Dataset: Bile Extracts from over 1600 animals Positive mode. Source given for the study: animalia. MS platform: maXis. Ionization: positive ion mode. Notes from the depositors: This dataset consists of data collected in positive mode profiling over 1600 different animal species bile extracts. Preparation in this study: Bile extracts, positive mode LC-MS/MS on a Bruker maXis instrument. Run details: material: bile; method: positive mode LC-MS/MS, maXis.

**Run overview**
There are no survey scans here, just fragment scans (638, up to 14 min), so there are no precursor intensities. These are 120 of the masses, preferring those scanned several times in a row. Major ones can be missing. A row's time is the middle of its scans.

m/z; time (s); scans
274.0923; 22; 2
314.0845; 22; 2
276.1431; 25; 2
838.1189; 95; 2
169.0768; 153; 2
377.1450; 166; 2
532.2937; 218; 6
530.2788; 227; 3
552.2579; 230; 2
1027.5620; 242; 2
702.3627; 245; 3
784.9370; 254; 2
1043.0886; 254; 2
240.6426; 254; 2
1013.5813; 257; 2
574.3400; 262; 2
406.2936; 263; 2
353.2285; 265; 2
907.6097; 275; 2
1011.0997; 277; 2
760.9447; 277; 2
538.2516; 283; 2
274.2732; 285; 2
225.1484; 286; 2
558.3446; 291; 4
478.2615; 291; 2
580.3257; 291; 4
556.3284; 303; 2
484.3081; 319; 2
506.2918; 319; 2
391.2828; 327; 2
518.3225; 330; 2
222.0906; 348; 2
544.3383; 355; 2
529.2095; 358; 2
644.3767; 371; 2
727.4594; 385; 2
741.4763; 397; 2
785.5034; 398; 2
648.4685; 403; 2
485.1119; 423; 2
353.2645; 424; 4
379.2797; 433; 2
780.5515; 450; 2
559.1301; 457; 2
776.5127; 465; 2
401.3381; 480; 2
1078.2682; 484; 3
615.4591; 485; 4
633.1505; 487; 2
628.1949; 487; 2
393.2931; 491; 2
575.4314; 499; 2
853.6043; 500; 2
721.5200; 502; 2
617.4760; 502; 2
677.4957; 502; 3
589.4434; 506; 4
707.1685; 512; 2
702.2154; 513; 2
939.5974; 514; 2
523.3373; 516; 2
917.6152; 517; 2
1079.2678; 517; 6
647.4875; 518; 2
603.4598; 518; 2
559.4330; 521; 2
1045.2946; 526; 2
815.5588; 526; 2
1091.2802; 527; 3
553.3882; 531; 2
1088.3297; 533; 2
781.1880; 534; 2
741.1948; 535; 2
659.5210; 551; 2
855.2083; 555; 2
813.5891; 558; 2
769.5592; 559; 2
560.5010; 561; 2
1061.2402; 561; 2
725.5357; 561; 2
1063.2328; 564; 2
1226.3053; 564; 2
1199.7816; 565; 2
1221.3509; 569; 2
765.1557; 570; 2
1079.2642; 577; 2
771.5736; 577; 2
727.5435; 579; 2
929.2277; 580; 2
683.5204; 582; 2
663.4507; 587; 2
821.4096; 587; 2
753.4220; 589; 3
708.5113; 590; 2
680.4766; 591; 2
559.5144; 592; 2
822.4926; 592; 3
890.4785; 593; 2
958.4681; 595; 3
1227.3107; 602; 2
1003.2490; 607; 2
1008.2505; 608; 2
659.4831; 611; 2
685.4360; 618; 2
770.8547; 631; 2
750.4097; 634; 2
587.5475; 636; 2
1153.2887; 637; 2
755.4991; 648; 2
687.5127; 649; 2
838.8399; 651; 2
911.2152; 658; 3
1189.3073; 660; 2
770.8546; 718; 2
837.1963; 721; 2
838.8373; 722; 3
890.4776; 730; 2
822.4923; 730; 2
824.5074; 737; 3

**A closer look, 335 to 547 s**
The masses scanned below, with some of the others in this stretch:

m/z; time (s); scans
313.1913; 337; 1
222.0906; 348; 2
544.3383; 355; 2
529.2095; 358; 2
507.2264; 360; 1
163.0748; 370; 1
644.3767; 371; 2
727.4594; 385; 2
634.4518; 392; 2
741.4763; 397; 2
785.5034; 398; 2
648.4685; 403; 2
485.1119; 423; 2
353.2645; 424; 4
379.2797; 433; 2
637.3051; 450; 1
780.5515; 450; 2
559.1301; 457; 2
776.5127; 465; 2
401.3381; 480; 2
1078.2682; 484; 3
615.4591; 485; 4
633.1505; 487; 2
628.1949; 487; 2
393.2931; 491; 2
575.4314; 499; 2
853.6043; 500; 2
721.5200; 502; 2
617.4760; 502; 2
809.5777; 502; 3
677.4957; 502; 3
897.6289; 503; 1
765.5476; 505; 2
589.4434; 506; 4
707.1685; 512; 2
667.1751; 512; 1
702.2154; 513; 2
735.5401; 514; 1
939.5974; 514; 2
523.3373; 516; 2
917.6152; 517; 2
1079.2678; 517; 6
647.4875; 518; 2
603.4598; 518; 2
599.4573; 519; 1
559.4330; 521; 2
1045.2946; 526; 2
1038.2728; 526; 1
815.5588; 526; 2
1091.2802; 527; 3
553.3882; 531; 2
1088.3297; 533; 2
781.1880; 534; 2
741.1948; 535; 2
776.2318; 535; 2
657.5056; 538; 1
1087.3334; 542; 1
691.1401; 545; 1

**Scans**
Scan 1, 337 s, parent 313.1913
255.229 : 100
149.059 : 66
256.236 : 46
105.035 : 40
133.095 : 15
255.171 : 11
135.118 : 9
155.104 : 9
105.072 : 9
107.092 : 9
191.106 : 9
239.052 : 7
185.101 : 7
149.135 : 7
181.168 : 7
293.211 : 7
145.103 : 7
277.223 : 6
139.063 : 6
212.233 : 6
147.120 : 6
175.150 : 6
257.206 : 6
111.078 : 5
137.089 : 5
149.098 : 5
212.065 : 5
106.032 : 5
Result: Low-mass fragments fit 135.118 C10H15+. Formula: undetermined. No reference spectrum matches.

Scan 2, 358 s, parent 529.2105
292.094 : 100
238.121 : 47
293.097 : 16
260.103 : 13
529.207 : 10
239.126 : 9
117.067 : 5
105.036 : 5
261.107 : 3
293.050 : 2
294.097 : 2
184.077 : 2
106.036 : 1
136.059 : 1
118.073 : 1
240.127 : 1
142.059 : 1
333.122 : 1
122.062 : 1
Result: C32H30N2O4, seen as [M+Na]+; assigned to Asperphenamate, O=C(NC(COC(=O)C(Cc1ccccc1)NC(=O)c1ccccc1)Cc1ccccc1)c1ccccc1. Estimated probability 0.98. Likely class: Carboxylic acids and derivatives.
Structure candidates for C32H30N2O4 [M+Na]+, most likely first: Asperphenamate, O=C(NC(COC(=O)C(Cc1ccccc1)NC(=O)c1ccccc1)Cc1ccccc1)c1ccccc1, p=0.98; other, p=0.02
Peak assignments: 260.103 C16H15NNaO+; 292.094 C16H15NNaO3+; 529.207 C32H30N2NaO4+ (precursor)

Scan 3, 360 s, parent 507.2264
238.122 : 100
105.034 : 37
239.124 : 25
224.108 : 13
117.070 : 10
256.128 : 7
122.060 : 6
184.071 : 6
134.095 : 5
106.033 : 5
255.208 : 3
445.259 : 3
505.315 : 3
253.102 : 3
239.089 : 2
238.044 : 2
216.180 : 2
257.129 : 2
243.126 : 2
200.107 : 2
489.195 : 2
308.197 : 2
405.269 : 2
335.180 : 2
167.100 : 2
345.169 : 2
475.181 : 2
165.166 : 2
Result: Comes out with scan 2, and together they fit one molecule, C32H30N2O4, as [M+Na]+ there and [M+H]+ here. Level 3: C32H30N2O4 | [M+H]+ | Asperphenamate or isomer | O=C(NC(COC(=O)C(Cc1ccccc1)NC(=O)c1ccccc1)Cc1ccccc1)c1ccccc1.
Peak assignments: 105.034 C7H5O+; 117.070 C9H9+; 122.060 C7H8NO+; 224.108 C15H14NO+; 238.122 C16H16NO+; 253.102 C20H13+

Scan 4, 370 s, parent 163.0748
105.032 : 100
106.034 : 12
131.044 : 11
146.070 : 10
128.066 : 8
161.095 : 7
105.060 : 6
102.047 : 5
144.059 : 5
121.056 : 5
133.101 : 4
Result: Best ion formula, uncertain: C10H11O2+. May be an in-source fragment. Estimated probability 0.69.
Peak assignments: 105.032 C7H5O+ (C3H6O lost)

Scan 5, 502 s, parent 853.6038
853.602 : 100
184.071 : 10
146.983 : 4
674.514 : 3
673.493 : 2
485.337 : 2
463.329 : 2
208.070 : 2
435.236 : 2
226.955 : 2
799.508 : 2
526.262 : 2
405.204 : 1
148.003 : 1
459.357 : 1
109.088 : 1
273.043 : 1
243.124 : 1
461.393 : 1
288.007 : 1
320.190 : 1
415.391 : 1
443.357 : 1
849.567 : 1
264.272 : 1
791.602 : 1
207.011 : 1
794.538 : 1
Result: Best ion formula, uncertain: C47H86N2O9P+. Estimated probability 0.74.
Peak assignments: 146.983 C4H4O4P+; 461.393 C25H53N2O5+; 853.602 C47H86N2O9P+ (precursor)

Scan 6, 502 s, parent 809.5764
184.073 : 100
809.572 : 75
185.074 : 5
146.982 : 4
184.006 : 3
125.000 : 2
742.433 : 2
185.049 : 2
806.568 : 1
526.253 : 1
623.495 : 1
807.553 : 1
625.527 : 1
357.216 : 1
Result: Best ion formula, uncertain: C45H82N2O8P+. A better scan would help confirm this. Estimated probability 0.70.
Peak assignments: 184.073 C5H15NO4P+; 809.572 C45H82N2O8P+ (precursor)

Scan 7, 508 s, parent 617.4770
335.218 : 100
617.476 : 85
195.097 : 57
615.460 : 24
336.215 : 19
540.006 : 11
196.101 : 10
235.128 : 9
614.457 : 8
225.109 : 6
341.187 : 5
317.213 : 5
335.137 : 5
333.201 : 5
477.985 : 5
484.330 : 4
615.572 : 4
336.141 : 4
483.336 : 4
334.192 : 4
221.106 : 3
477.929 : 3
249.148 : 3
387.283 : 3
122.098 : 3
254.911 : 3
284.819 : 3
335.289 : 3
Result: Likely formula C36H66O6 ([M+Na]+, ion C36H66NaO6+).

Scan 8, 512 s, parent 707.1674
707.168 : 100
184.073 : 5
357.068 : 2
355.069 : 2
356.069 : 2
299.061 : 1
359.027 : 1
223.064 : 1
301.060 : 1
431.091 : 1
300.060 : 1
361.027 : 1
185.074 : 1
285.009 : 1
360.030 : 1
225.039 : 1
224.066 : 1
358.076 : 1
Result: Reads as siloxane background ion. A better scan would help confirm this. Estimated probability 0.93.

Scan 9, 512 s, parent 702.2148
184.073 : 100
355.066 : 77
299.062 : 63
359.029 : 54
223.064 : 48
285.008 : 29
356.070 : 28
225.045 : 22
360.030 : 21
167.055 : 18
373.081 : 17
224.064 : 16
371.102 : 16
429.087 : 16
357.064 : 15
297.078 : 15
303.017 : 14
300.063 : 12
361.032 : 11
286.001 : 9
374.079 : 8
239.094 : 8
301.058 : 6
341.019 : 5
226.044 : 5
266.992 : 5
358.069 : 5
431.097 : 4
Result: Reads as siloxane background ion. Estimated probability 0.95.

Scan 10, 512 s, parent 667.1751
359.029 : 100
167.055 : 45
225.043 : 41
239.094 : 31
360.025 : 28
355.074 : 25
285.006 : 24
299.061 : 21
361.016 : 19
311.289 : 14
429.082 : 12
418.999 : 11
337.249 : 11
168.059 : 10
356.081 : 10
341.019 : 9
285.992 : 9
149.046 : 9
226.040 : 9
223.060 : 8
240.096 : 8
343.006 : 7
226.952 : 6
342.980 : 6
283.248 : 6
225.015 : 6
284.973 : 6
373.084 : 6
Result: Reads as siloxane background ion. Estimated probability 0.95.

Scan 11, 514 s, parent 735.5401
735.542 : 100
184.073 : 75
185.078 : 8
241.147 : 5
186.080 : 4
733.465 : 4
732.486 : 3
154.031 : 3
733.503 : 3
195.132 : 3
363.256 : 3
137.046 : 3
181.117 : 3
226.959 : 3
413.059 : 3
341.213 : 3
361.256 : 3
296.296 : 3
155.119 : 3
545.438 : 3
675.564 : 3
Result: A weak lead: SM 37:6;O2, C42H75N2O6P, [M+H]+. A better scan would help confirm this. Estimated probability 0.64.
Peak assignments: 184.073 C5H15NO4P+; 735.542 C42H76N2O6P+ (precursor)

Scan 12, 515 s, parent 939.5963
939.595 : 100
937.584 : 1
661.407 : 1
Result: Best ion formula, uncertain: C51H88O13P+. A better scan would help confirm this.

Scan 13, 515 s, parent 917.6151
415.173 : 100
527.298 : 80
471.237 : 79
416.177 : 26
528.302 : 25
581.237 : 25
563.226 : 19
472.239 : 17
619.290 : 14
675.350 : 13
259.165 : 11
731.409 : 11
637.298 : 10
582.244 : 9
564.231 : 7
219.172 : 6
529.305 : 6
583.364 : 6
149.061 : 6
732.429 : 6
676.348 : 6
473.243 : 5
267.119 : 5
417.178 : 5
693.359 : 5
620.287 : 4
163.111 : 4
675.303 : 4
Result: Tentatively CC(C)(C)c1cc(CCC(=O)OCC(CO)(COC(=O)CCc2cc(C(C)(C)C)c(O)c(C(C)(C)C)c2)COC(=O)CCc2cc(C(C)(C)C)c(O)c(C(C)(C)C)c2)cc(C(C)(C)C)c1O (C56H84O10, [M+H]+). A better scan would help confirm this. Estimated probability 0.66.
Structure candidates for C56H84O10 [M+H]+, most likely first: CC(C)(C)c1cc(CCC(=O)OCC(CO)(COC(=O)CCc2cc(C(C)(C)C)c(O)c(C(C)(C)C)c2)COC(=O)CCc2cc(C(C)(C)C)c(O)c(C(C)(C)C)c2)cc(C(C)(C)C)c1O, p=0.66; other, p=0.34
Peak assignments: 163.111 C11H15O+; 219.172 C15H23O+; 415.173 C23H27O7+; 471.237 C27H35O7+; 527.298 C31H43O7+; 563.226 C32H35O9+; 581.237 C32H37O10+; 583.364 C35H51O7+; 619.290 C36H43O9+; 637.298 C36H45O10+; 675.350 C40H51O9+; 693.359 C40H53O10+; 731.409 C44H59O9+

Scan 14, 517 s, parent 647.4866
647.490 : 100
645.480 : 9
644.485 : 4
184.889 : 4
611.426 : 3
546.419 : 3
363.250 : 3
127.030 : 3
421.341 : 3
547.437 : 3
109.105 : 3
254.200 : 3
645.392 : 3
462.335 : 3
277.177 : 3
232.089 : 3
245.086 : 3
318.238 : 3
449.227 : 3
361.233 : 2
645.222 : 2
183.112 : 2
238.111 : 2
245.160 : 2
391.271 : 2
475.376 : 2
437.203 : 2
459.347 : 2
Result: Best ion formula, uncertain: C37H68NaO7+. A better scan would help confirm this.

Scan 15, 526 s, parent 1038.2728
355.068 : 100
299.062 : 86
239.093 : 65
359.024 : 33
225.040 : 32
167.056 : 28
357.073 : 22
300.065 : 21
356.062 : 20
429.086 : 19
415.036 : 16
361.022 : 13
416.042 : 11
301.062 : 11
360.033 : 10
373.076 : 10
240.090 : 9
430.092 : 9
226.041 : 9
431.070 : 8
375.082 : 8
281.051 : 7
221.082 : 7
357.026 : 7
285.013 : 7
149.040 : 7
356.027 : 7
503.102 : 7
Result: Reads as siloxane background ion. Estimated probability 0.95.

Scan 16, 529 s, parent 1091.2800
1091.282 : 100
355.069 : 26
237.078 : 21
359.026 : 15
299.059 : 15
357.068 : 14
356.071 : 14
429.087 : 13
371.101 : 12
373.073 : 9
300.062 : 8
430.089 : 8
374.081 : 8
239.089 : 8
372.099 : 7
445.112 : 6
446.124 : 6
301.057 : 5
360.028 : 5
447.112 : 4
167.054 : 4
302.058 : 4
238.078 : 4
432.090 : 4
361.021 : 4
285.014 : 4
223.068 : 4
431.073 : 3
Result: Reads as siloxane background ion. Estimated probability 0.95.

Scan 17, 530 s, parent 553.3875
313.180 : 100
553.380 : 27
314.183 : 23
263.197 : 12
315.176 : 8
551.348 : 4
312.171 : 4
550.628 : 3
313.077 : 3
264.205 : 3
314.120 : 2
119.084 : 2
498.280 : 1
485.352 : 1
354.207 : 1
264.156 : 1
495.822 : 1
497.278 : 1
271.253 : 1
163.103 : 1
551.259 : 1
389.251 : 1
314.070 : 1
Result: Best ion formula, uncertain: C30H58NaO5S+. Estimated probability 0.71.
Structure candidates for C30H58O5S [M+Na]+, most likely first: Didodecyl 3,3'-sulphinylbispropionate, CCCCCCCCCCCCOC(=O)CC[S+]([O-])CCC(=O)OCCCCCCCCCCCC, p=0.37; other, p=0.63
Peak assignments: 263.197 C15H28NaO2+; 313.180 C15H30NaO3S+

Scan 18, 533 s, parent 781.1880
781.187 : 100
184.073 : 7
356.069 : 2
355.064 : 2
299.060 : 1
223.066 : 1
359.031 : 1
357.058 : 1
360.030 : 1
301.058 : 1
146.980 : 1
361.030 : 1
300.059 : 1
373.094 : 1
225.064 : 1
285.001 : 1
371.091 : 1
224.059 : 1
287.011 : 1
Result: Reads as siloxane background ion. A better scan would help confirm this. Estimated probability 0.93.

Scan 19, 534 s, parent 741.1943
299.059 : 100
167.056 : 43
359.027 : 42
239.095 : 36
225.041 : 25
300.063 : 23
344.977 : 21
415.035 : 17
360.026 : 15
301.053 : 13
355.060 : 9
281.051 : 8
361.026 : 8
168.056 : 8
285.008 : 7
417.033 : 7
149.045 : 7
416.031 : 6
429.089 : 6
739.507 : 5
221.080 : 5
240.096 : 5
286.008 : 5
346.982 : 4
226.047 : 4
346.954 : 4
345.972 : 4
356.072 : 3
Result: Reads as siloxane background ion. Estimated probability 0.95.

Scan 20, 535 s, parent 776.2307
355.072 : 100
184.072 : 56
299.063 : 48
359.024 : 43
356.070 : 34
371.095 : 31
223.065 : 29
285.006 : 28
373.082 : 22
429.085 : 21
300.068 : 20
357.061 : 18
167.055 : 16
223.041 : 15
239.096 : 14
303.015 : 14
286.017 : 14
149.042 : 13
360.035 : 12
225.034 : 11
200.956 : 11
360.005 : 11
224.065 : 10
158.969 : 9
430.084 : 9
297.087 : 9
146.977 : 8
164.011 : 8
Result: Reads as siloxane background ion. Estimated probability 0.95.

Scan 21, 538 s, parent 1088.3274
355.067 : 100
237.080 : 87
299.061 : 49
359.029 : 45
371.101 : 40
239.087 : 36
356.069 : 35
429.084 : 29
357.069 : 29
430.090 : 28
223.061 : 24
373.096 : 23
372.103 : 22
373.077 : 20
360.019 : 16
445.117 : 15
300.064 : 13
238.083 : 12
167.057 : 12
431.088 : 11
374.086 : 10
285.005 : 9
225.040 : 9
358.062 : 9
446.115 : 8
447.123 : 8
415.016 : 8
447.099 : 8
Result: Reads as siloxane background ion. Estimated probability 0.95.

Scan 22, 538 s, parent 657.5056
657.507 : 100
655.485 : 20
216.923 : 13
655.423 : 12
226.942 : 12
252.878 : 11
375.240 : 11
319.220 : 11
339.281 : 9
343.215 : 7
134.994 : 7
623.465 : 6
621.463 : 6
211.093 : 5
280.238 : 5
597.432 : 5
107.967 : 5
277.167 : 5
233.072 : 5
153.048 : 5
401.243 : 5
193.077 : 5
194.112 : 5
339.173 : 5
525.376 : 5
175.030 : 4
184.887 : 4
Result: Best ion formula, uncertain: C39H70NaO6+. A better scan would help confirm this.

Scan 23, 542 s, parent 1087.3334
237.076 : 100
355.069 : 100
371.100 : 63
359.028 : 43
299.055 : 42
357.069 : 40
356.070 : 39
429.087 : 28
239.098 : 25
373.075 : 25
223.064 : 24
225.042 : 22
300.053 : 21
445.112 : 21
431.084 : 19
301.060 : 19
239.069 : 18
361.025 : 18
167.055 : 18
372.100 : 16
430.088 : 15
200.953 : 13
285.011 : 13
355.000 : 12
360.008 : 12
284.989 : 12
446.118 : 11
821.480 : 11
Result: Reads as siloxane background ion. A better scan would help confirm this. Estimated probability 0.87.

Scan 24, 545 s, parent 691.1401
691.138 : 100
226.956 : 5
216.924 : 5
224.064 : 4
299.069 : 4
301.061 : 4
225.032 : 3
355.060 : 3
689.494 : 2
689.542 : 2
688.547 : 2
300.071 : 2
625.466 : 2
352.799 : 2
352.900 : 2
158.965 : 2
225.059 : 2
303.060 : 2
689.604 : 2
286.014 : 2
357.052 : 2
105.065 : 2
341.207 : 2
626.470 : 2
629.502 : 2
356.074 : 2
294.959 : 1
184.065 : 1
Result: Reads as inorganic or metal-containing ion. A better scan would help confirm this. Estimated probability 0.75.

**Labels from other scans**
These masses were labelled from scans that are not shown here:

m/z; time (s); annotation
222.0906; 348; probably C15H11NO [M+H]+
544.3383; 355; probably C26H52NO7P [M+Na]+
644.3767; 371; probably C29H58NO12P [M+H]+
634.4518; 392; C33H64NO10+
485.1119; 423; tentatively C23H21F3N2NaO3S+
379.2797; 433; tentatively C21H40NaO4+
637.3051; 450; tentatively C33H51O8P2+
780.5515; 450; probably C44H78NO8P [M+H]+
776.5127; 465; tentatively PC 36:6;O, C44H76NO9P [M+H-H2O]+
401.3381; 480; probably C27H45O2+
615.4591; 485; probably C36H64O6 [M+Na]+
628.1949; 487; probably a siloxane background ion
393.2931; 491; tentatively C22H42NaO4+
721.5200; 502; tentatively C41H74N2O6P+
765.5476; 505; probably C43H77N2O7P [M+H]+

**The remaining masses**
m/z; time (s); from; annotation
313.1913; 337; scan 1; unknown
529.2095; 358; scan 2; Asperphenamate, C32H30N2O4 [M+Na]+
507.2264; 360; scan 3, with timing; probably [M+H]+ of the molecule that gives 529.2095 (Asperphenamate)
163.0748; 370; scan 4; tentatively C10H11O2+
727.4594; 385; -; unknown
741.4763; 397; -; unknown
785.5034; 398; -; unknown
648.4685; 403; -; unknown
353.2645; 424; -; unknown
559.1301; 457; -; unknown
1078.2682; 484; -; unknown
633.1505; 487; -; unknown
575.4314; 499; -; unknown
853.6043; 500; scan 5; tentatively C47H86N2O9P+
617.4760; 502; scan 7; probably C36H66O6 [M+Na]+
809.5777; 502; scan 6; tentatively C45H82N2O8P+
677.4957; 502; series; likely an ethoxylated polymer, in a series 44.026 Da apart in neutral mass
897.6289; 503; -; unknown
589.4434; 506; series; likely an ethoxylated polymer, in a series 44.026 Da apart in neutral mass
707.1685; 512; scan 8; probably a siloxane background ion
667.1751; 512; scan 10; probably a siloxane background ion
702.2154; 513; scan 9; probably a siloxane background ion
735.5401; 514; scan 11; tentatively SM 37:6;O2, C42H75N2O6P [M+H]+
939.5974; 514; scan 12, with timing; tentatively C51H88O13P+, though it may just be [M+Na]+ of the molecule that gives 917.6152 (C56H84O10), usually a lab contaminant
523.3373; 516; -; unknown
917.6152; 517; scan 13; tentatively CC(C)(C)c1cc(CCC(=O)OCC(CO)(COC(=O)CCc2cc(C(C)(C)C)c(O)c(C(C)(C)C)c2)COC(=O)CCc2cc(C(C)(C)C)c(O)c(C(C)(C)C)c2)cc(C(C)(C)C)c1O, C56H84O10 [M+H]+, usually a lab contaminant
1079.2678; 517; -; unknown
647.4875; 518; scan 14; tentatively C37H68NaO7+
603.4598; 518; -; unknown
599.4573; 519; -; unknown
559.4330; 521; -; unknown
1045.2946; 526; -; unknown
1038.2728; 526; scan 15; probably a siloxane background ion
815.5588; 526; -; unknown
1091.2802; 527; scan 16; probably a siloxane background ion
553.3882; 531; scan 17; tentatively C30H58NaO5S+
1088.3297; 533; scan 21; probably a siloxane background ion
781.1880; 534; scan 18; probably a siloxane background ion
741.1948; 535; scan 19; probably a siloxane background ion
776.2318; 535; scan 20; probably a siloxane background ion
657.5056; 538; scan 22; tentatively C39H70NaO6+
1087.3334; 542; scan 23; probably a siloxane background ion
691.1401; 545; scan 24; probably an inorganic or metal-containing ion

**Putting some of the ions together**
- At 358 s, 2 masses probably come from one molecule, Asperphenamate (C32H30N2O4): 529.2095 [M+Na]+ and 507.2264 [M+H]+.